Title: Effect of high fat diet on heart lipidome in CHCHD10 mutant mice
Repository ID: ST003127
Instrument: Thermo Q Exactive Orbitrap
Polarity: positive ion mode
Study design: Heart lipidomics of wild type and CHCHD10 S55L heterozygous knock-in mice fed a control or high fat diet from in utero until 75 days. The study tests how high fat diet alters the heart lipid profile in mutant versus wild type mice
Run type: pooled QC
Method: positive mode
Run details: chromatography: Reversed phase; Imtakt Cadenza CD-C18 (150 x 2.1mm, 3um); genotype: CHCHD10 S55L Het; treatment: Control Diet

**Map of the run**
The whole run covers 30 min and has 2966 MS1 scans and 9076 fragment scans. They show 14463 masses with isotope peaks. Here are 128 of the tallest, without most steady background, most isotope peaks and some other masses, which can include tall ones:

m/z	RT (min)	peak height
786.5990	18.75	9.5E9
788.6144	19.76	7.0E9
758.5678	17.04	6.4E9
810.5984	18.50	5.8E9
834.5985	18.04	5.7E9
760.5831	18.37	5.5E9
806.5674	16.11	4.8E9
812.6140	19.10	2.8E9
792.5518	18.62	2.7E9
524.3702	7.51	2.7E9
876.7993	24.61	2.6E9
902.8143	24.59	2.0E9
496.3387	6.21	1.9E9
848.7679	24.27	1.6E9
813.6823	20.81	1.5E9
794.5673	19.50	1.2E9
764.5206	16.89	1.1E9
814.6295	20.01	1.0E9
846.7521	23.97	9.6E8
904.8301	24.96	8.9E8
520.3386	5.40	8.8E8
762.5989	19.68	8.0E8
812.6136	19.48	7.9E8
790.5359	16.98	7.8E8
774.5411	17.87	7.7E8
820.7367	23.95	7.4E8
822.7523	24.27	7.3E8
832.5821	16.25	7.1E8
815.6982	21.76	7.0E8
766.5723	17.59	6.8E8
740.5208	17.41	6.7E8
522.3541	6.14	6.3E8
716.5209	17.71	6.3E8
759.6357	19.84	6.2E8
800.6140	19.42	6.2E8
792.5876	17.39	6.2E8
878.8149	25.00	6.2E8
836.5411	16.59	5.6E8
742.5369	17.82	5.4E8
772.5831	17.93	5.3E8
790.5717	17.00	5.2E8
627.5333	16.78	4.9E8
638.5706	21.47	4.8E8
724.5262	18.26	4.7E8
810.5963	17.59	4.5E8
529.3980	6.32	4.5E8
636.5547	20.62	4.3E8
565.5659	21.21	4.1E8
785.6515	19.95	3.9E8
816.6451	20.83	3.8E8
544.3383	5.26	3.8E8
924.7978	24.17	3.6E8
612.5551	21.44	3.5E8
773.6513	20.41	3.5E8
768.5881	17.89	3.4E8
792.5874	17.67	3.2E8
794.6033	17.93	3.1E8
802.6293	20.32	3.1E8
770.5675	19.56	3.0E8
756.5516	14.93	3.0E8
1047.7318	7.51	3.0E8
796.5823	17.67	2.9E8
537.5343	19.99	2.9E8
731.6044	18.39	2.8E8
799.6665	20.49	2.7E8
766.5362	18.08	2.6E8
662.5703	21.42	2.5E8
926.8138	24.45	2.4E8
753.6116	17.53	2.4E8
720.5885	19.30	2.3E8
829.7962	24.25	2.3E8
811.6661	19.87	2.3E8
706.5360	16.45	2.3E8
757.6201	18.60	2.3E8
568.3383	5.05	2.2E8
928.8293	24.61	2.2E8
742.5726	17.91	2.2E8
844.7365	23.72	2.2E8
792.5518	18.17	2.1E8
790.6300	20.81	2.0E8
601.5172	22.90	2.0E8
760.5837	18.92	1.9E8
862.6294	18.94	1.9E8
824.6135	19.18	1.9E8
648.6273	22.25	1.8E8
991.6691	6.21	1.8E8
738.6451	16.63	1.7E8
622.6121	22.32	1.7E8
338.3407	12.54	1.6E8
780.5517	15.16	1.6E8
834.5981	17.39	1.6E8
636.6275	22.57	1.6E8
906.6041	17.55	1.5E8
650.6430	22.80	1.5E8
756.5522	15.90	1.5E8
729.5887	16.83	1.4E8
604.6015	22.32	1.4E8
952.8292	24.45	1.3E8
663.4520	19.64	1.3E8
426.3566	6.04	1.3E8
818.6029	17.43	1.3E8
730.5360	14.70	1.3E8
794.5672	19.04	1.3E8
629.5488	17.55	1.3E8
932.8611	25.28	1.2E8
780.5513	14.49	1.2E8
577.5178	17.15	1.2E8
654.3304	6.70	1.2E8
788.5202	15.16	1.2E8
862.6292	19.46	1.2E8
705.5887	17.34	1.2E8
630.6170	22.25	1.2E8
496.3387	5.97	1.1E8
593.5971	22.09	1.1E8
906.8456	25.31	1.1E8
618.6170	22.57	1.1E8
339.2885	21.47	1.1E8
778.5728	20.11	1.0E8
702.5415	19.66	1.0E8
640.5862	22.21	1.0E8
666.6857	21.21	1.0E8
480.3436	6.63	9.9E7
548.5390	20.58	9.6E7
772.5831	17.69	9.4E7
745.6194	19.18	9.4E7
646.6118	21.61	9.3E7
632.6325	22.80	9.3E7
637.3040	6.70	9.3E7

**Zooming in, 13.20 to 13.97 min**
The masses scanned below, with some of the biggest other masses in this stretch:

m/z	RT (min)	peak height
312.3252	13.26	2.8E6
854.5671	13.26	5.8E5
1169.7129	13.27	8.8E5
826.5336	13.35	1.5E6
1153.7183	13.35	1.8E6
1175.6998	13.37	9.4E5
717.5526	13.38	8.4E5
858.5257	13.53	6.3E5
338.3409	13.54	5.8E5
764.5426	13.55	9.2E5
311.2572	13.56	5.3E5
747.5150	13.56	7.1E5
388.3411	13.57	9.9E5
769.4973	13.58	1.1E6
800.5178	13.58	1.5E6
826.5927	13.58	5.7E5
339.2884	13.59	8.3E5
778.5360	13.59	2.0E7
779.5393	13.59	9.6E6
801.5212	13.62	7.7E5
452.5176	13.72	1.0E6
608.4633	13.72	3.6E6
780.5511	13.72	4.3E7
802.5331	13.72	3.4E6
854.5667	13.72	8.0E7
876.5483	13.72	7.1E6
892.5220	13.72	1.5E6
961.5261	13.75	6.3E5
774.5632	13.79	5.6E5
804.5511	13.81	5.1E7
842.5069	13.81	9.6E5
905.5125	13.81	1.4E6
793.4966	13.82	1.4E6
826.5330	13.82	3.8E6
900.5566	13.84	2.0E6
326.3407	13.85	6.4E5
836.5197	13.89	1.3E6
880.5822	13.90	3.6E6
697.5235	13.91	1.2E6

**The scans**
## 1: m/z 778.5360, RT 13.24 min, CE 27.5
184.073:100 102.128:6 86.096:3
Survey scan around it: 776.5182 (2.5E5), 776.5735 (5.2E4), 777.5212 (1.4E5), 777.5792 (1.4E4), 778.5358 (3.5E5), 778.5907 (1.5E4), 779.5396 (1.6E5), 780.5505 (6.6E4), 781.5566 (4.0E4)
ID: PC 36:6, C44H76NO8P, [M+H]+; phosphatidylcholine by its class-specific fragments. Only the total of carbons and double bonds is known.
Peak assignments:
m/z 102.128 C6H16N+

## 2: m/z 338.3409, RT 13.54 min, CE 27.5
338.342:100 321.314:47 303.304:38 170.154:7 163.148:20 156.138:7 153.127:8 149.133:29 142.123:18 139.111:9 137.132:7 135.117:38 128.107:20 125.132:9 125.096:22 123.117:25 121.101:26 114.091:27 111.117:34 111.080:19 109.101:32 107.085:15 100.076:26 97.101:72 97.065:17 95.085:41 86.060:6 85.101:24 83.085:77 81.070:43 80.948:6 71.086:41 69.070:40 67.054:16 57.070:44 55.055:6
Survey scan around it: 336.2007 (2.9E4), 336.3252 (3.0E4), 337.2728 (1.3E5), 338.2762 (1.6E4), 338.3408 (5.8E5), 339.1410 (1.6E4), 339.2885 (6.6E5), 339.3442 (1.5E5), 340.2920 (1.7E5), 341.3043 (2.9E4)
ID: C22H44NO+; most likely C22H43NO as [M+H]+. No structure assigned.
Peak assignments:
m/z 55.055 C4H7+
m/z 57.070 C4H9+
m/z 67.054 C5H7+
m/z 69.070 C5H9+
m/z 71.086 C5H11+
m/z 81.070 C6H9+
m/z 83.085 C6H11+
m/z 85.101 C6H13+
m/z 86.060 C4H8NO+
m/z 95.085 C7H11+
m/z 97.065 C6H9O+
m/z 97.101 C7H13+
m/z 100.076 C5H10NO+
m/z 107.085 C8H11+
m/z 109.101 C8H13+
m/z 111.080 C7H11O+
m/z 111.117 C8H15+
m/z 114.091 C6H12NO+
m/z 121.101 C9H13+
m/z 123.117 C9H15+
m/z 125.096 C8H13O+
m/z 125.132 C9H17+
m/z 128.107 C7H14NO+
m/z 135.117 C10H15+
m/z 137.132 C10H17+
m/z 139.111 C9H15O+
m/z 142.123 C8H16NO+
m/z 149.133 C11H17+
m/z 153.127 C10H17O+
m/z 156.138 C9H18NO+
m/z 163.148 C12H19+
m/z 170.154 C10H20NO+
m/z 303.304 C22H39+ (loss of H2O + NH3)
m/z 321.314 C22H41O+ (loss of NH3)
m/z 338.342 C22H44NO+ precursor

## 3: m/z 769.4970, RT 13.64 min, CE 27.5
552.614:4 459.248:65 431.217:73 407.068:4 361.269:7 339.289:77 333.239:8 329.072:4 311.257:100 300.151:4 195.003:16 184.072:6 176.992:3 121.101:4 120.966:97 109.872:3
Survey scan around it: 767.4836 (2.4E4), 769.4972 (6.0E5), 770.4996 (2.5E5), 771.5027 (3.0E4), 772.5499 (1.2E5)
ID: Best ion formula, uncertain: C40H75NaO10P+. Likely class: Glycerophospholipids.
Peak assignments:
m/z 195.003 C3H9NaO6P+
m/z 311.257 C19H35O3+
m/z 333.239 C19H34NaO3+
m/z 339.289 C21H39O3+
m/z 431.217 C19H37NaO7P+
m/z 459.248 C21H41NaO7P+

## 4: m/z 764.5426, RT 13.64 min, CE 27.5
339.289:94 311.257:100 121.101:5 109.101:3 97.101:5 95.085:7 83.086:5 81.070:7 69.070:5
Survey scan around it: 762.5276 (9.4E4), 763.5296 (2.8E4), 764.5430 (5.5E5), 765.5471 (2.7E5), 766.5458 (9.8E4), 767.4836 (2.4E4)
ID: Lipid BMP 16:1_18:1 (C40H75O10P, [M+NH4]+), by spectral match. Chain lengths come from the fragments; sn-positions and double-bond positions are open. Belongs to bis(monoacylglycero)phosphate (or its isomer PG).
Peak assignments:
m/z 81.070 C6H9+
m/z 83.086 C6H11+
m/z 95.085 C7H11+
m/z 97.101 C7H13+
m/z 109.101 C8H13+
m/z 121.101 C9H13+
m/z 311.257 C19H35O3+
m/z 339.289 C21H39O3+

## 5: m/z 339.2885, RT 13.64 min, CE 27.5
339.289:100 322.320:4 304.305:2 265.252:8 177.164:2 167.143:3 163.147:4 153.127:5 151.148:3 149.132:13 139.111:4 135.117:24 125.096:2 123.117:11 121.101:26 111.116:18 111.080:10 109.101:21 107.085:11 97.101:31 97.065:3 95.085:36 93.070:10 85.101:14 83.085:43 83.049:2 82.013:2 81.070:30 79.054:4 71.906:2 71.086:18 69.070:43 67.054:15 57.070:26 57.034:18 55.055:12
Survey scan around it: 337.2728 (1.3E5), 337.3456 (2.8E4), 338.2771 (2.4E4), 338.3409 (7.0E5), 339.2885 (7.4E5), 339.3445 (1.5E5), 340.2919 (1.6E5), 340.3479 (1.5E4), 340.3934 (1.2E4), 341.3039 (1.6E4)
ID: Composition C21H39O3+; not identified further. Likely class: Glycerolipids.
Peak assignments:
m/z 55.055 C4H7+
m/z 57.034 C3H5O+
m/z 57.070 C4H9+
m/z 67.054 C5H7+
m/z 69.070 C5H9+
m/z 71.086 C5H11+
m/z 79.054 C6H7+
m/z 81.070 C6H9+
m/z 83.049 C5H7O+
m/z 83.085 C6H11+
m/z 85.101 C6H13+
m/z 93.070 C7H9+
m/z 95.085 C7H11+
m/z 97.065 C6H9O+
m/z 97.101 C7H13+
m/z 107.085 C8H11+
m/z 109.101 C8H13+
m/z 111.080 C7H11O+
m/z 111.116 C8H15+
m/z 121.101 C9H13+
m/z 123.117 C9H15+
m/z 125.096 C8H13O+
m/z 135.117 C10H15+
m/z 139.111 C9H15O+
m/z 149.132 C11H17+
m/z 151.148 C11H19+
m/z 153.127 C10H17O+
m/z 163.147 C12H19+
m/z 167.143 C11H19O+
m/z 177.164 C13H21+
m/z 265.252 C18H33O+ (loss of C3H6O2)
m/z 339.289 C21H39O3+ precursor

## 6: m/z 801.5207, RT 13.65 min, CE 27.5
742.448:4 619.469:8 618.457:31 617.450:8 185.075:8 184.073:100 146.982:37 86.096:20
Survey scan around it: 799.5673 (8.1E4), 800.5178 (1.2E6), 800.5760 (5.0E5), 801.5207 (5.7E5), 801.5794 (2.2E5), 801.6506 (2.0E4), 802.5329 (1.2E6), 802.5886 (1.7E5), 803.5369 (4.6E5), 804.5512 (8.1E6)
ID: Best ion formula, uncertain: C44H76NNaO8P+. Likely class: Glycerophospholipids. What was isolated is the M+1 isotope of that ion.

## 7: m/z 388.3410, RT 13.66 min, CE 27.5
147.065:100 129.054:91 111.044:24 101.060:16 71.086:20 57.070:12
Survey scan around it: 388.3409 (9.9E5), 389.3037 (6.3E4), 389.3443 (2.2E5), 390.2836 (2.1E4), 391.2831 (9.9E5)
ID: Composition C22H46NO4+; not identified further. Likely class: Fatty Acyls.
Peak assignments:
m/z 57.070 C4H9+
m/z 71.086 C5H11+
m/z 101.060 C5H9O2+
m/z 111.044 C6H7O2+
m/z 129.054 C6H9O3+
m/z 147.065 C6H11O4+

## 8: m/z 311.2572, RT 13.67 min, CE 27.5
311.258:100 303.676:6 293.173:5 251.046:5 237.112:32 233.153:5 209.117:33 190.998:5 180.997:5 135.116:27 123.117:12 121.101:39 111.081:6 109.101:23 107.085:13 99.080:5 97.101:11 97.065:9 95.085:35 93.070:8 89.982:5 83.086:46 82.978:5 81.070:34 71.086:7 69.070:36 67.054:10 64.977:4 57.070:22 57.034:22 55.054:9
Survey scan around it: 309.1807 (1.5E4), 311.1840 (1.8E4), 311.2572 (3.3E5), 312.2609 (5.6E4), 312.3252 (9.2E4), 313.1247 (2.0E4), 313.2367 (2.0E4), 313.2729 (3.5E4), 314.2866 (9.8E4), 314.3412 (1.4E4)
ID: Appears at about the same time as scan 4, which has this ion among its fragments, so it may be a piece formed before the scan. Without that clue: Composition C19H35O3+; not identified further. Likely class: Glycerolipids.
Peak assignments:
m/z 55.054 C4H7+
m/z 57.034 C3H5O+
m/z 57.070 C4H9+
m/z 67.054 C5H7+
m/z 69.070 C5H9+
m/z 71.086 C5H11+
m/z 81.070 C6H9+
m/z 83.086 C6H11+
m/z 93.070 C7H9+
m/z 95.085 C7H11+
m/z 97.065 C6H9O+
m/z 97.101 C7H13+
m/z 99.080 C6H11O+
m/z 107.085 C8H11+
m/z 109.101 C8H13+
m/z 111.081 C7H11O+
m/z 121.101 C9H13+
m/z 123.117 C9H15+
m/z 135.116 C10H15+
m/z 311.258 C19H35O3+ precursor

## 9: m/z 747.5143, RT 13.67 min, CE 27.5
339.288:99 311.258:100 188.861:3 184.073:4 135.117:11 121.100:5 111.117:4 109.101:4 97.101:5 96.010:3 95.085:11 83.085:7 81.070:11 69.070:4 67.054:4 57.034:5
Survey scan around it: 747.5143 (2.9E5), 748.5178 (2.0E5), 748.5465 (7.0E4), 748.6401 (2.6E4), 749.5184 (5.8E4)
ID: C40H76O10P+; most likely C40H75O10P as [M+H]+. No structure assigned. Likely class: Glycerophospholipids.
Peak assignments:
m/z 57.034 C3H5O+
m/z 67.054 C5H7+
m/z 69.070 C5H9+
m/z 81.070 C6H9+
m/z 83.085 C6H11+
m/z 95.085 C7H11+
m/z 97.101 C7H13+
m/z 109.101 C8H13+
m/z 111.117 C8H15+
m/z 121.100 C9H13+
m/z 135.117 C10H15+
m/z 311.258 C19H35O3+
m/z 339.288 C21H39O3+

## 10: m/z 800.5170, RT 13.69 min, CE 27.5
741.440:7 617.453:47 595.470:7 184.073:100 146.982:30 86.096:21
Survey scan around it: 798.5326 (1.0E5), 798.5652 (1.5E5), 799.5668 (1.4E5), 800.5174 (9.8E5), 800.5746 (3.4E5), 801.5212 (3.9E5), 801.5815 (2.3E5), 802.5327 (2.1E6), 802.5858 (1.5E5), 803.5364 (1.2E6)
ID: This mass peaks at the same time as that of scan 1, and the two masses fit one molecule, C44H76NO8P, as [M+H]+ there and [M+Na]+ here. The ion is then C44H76NNaO8P+.
Peak assignments:
m/z 86.096 C5H12N+
m/z 146.982 C2H5NaO4P+

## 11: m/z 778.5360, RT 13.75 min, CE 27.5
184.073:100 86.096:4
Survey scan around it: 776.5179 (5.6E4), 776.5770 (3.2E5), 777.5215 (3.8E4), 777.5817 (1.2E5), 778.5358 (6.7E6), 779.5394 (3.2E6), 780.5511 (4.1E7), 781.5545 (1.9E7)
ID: C44H77NO8P+; most likely C44H76NO8P as [M+H]+. No structure assigned. Likely class: Glycerophospholipids.

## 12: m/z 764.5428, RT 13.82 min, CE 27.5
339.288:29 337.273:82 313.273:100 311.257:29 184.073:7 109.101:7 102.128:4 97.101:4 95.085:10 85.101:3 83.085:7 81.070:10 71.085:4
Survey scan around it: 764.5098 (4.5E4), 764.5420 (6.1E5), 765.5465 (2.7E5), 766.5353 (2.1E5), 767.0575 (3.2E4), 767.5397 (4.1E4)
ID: Best ion formula, uncertain: C40H79NO10P+. Likely class: Glycerophospholipids.
Peak assignments:
m/z 81.070 C6H9+
m/z 83.085 C6H11+
m/z 95.085 C7H11+
m/z 109.101 C8H13+
m/z 311.257 C19H35O3+
m/z 313.273 C19H37O3+
m/z 337.273 C21H37O3+
m/z 339.288 C21H39O3+

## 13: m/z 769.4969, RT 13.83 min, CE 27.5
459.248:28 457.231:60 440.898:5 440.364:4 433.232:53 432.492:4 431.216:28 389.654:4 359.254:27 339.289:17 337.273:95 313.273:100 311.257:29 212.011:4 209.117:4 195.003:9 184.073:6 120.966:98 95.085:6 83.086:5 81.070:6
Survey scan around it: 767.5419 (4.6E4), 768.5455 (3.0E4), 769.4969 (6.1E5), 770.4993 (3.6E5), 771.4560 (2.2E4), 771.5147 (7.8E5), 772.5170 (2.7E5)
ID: Appears at about the same time as scan 4, and together they fit one molecule, C40H75O10P, as [M+NH4]+ there and [M+Na]+ here. The ion is then C40H75NaO10P+.
Peak assignments:
m/z 81.070 C6H9+
m/z 83.086 C6H11+
m/z 95.085 C7H11+
m/z 195.003 C3H9NaO6P+
m/z 311.257 C19H35O3+
m/z 313.273 C19H37O3+
m/z 337.273 C21H37O3+
m/z 339.289 C21H39O3+
m/z 359.254 C21H36NaO3+
m/z 431.216 C19H37NaO7P+
m/z 433.232 C19H39NaO7P+
m/z 457.231 C21H39NaO7P+
m/z 459.248 C21H41NaO7P+

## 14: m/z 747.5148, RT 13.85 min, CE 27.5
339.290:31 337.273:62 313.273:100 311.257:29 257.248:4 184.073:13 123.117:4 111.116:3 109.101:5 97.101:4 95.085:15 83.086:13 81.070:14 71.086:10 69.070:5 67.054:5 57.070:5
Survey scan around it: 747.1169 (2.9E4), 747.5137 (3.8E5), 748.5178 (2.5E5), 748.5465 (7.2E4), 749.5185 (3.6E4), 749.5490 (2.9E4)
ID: C40H76O10P+; most likely C40H75O10P as [M+H]+. No structure assigned. Likely class: Glycerophospholipids.
Peak assignments:
m/z 57.070 C4H9+
m/z 67.054 C5H7+
m/z 69.070 C5H9+
m/z 71.086 C5H11+
m/z 81.070 C6H9+
m/z 83.086 C6H11+
m/z 95.085 C7H11+
m/z 97.101 C7H13+
m/z 109.101 C8H13+
m/z 123.117 C9H15+
m/z 257.248 C16H33O2+
m/z 311.257 C19H35O3+
m/z 313.273 C19H37O3+
m/z 337.273 C21H37O3+
m/z 339.290 C21H39O3+

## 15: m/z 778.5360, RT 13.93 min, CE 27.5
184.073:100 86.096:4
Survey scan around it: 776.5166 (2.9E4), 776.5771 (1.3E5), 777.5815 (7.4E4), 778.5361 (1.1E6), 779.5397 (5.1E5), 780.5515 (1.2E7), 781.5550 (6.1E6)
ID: Likely the lipid PC 36:6 (C44H76NO8P, [M+H]+). A better scan would help confirm this.

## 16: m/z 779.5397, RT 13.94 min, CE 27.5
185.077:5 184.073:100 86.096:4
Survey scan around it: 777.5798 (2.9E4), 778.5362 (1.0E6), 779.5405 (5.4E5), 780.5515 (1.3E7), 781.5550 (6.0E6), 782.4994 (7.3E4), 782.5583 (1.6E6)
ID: Likely the lipid PC 36:6 (C44H76NO8P, [M+H]+). What was isolated is the M+1 isotope of that ion.

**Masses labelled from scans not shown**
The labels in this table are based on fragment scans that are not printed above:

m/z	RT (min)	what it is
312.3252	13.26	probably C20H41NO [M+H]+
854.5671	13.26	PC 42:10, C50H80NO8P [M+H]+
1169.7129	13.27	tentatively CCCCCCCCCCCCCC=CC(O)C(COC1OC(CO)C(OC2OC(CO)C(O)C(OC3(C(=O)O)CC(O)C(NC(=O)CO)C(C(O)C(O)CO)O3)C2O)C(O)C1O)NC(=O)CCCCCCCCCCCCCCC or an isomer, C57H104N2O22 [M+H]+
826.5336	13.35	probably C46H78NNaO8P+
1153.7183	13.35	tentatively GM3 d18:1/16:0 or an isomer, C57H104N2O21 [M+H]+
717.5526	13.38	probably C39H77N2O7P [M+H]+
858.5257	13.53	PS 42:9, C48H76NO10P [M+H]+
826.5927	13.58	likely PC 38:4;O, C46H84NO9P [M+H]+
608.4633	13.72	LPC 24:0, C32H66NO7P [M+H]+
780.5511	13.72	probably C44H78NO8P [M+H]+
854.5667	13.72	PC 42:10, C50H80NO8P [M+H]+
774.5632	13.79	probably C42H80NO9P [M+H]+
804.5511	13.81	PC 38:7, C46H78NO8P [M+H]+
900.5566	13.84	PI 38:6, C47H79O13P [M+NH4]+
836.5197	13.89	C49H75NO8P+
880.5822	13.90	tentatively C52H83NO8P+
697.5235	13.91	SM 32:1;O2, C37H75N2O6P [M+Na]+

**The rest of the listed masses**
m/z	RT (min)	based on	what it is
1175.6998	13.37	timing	probably [M+Na]+ of the molecule that gives 1153.7183 (tentatively GM3 d18:1/16:0 or an isomer)
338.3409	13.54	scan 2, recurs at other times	probably C22H43NO [M+H]+ (perhaps background, or a peak's tail)
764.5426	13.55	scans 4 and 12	putatively BMP 16:1_18:1, C40H75O10P [M+NH4]+
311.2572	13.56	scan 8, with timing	C19H35O3+, probably an in-source fragment of the molecule that gives 764.5426 (putatively BMP 16:1_18:1)
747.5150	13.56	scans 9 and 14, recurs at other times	probably C40H75O10P [M+H]+ (perhaps background, or a peak's tail)
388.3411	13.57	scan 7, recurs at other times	C22H46NO4+ (perhaps background, or a peak's tail)
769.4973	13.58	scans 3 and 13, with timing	probably [M+Na]+ of the molecule that gives 764.5426 (putatively BMP 16:1_18:1)
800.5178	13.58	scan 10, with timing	probably [M+Na]+ of the molecule that gives 778.5360 (PC 36:6)
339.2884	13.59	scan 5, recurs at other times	C21H39O3+ (perhaps background, or a peak's tail)
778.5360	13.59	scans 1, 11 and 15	PC 36:6, C44H76NO8P [M+H]+
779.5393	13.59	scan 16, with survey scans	probably an isotope peak of 778.5360
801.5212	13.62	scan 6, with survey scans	probably an isotope peak of 800.5178
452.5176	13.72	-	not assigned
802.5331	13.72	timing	probably [M+Na]+ of the molecule that gives 780.5511 (C44H78NO8P)
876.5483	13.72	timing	probably [M+Na]+ of the molecule that gives 854.5667 (PC 42:10)
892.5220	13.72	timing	probably [M+K]+ of the molecule that gives 854.5667 (PC 42:10)
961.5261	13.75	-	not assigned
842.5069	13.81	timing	probably [M+K]+ of the molecule that gives 804.5511 (PC 38:7)
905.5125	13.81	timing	probably [M+Na]+ of the molecule that gives 900.5566 (PI 38:6)
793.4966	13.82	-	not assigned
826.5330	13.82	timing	probably [M+Na]+ of the molecule that gives 804.5511 (PC 38:7)
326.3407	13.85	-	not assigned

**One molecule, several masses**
- At 13.35 min, 2 masses probably come from one molecule, tentatively GM3 d18:1/16:0 or an isomer (C57H104N2O21): 1153.7183 [M+H]+ and 1175.6998 [M+Na]+.
- At 13.55 min, 3 masses probably come from one molecule, putatively BMP 16:1_18:1 (C40H75O10P): 764.5426 [M+NH4]+, 769.4973 [M+Na]+ and 311.2572 fragment.
- At 13.59 min, 2 masses probably come from one molecule, PC 36:6 (C44H76NO8P): 778.5360 [M+H]+ and 800.5178 [M+Na]+.
- At 13.72 min, 3 masses probably come from one molecule, PC 42:10 (C50H80NO8P): 854.5667 [M+H]+, 876.5483 [M+Na]+ and 892.5220 [M+K]+.
- At 13.72 min, 2 masses probably come from one molecule, C44H78NO8P: 780.5511 [M+H]+ and 802.5331 [M+Na]+.
- At 13.81 min, 3 masses probably come from one molecule, PC 38:7 (C46H78NO8P): 804.5511 [M+H]+, 826.5330 [M+Na]+ and 842.5069 [M+K]+.
- At 13.84 min, 2 masses probably come from one molecule, PI 38:6 (C47H79O13P): 900.5566 [M+NH4]+ and 905.5125 [M+Na]+.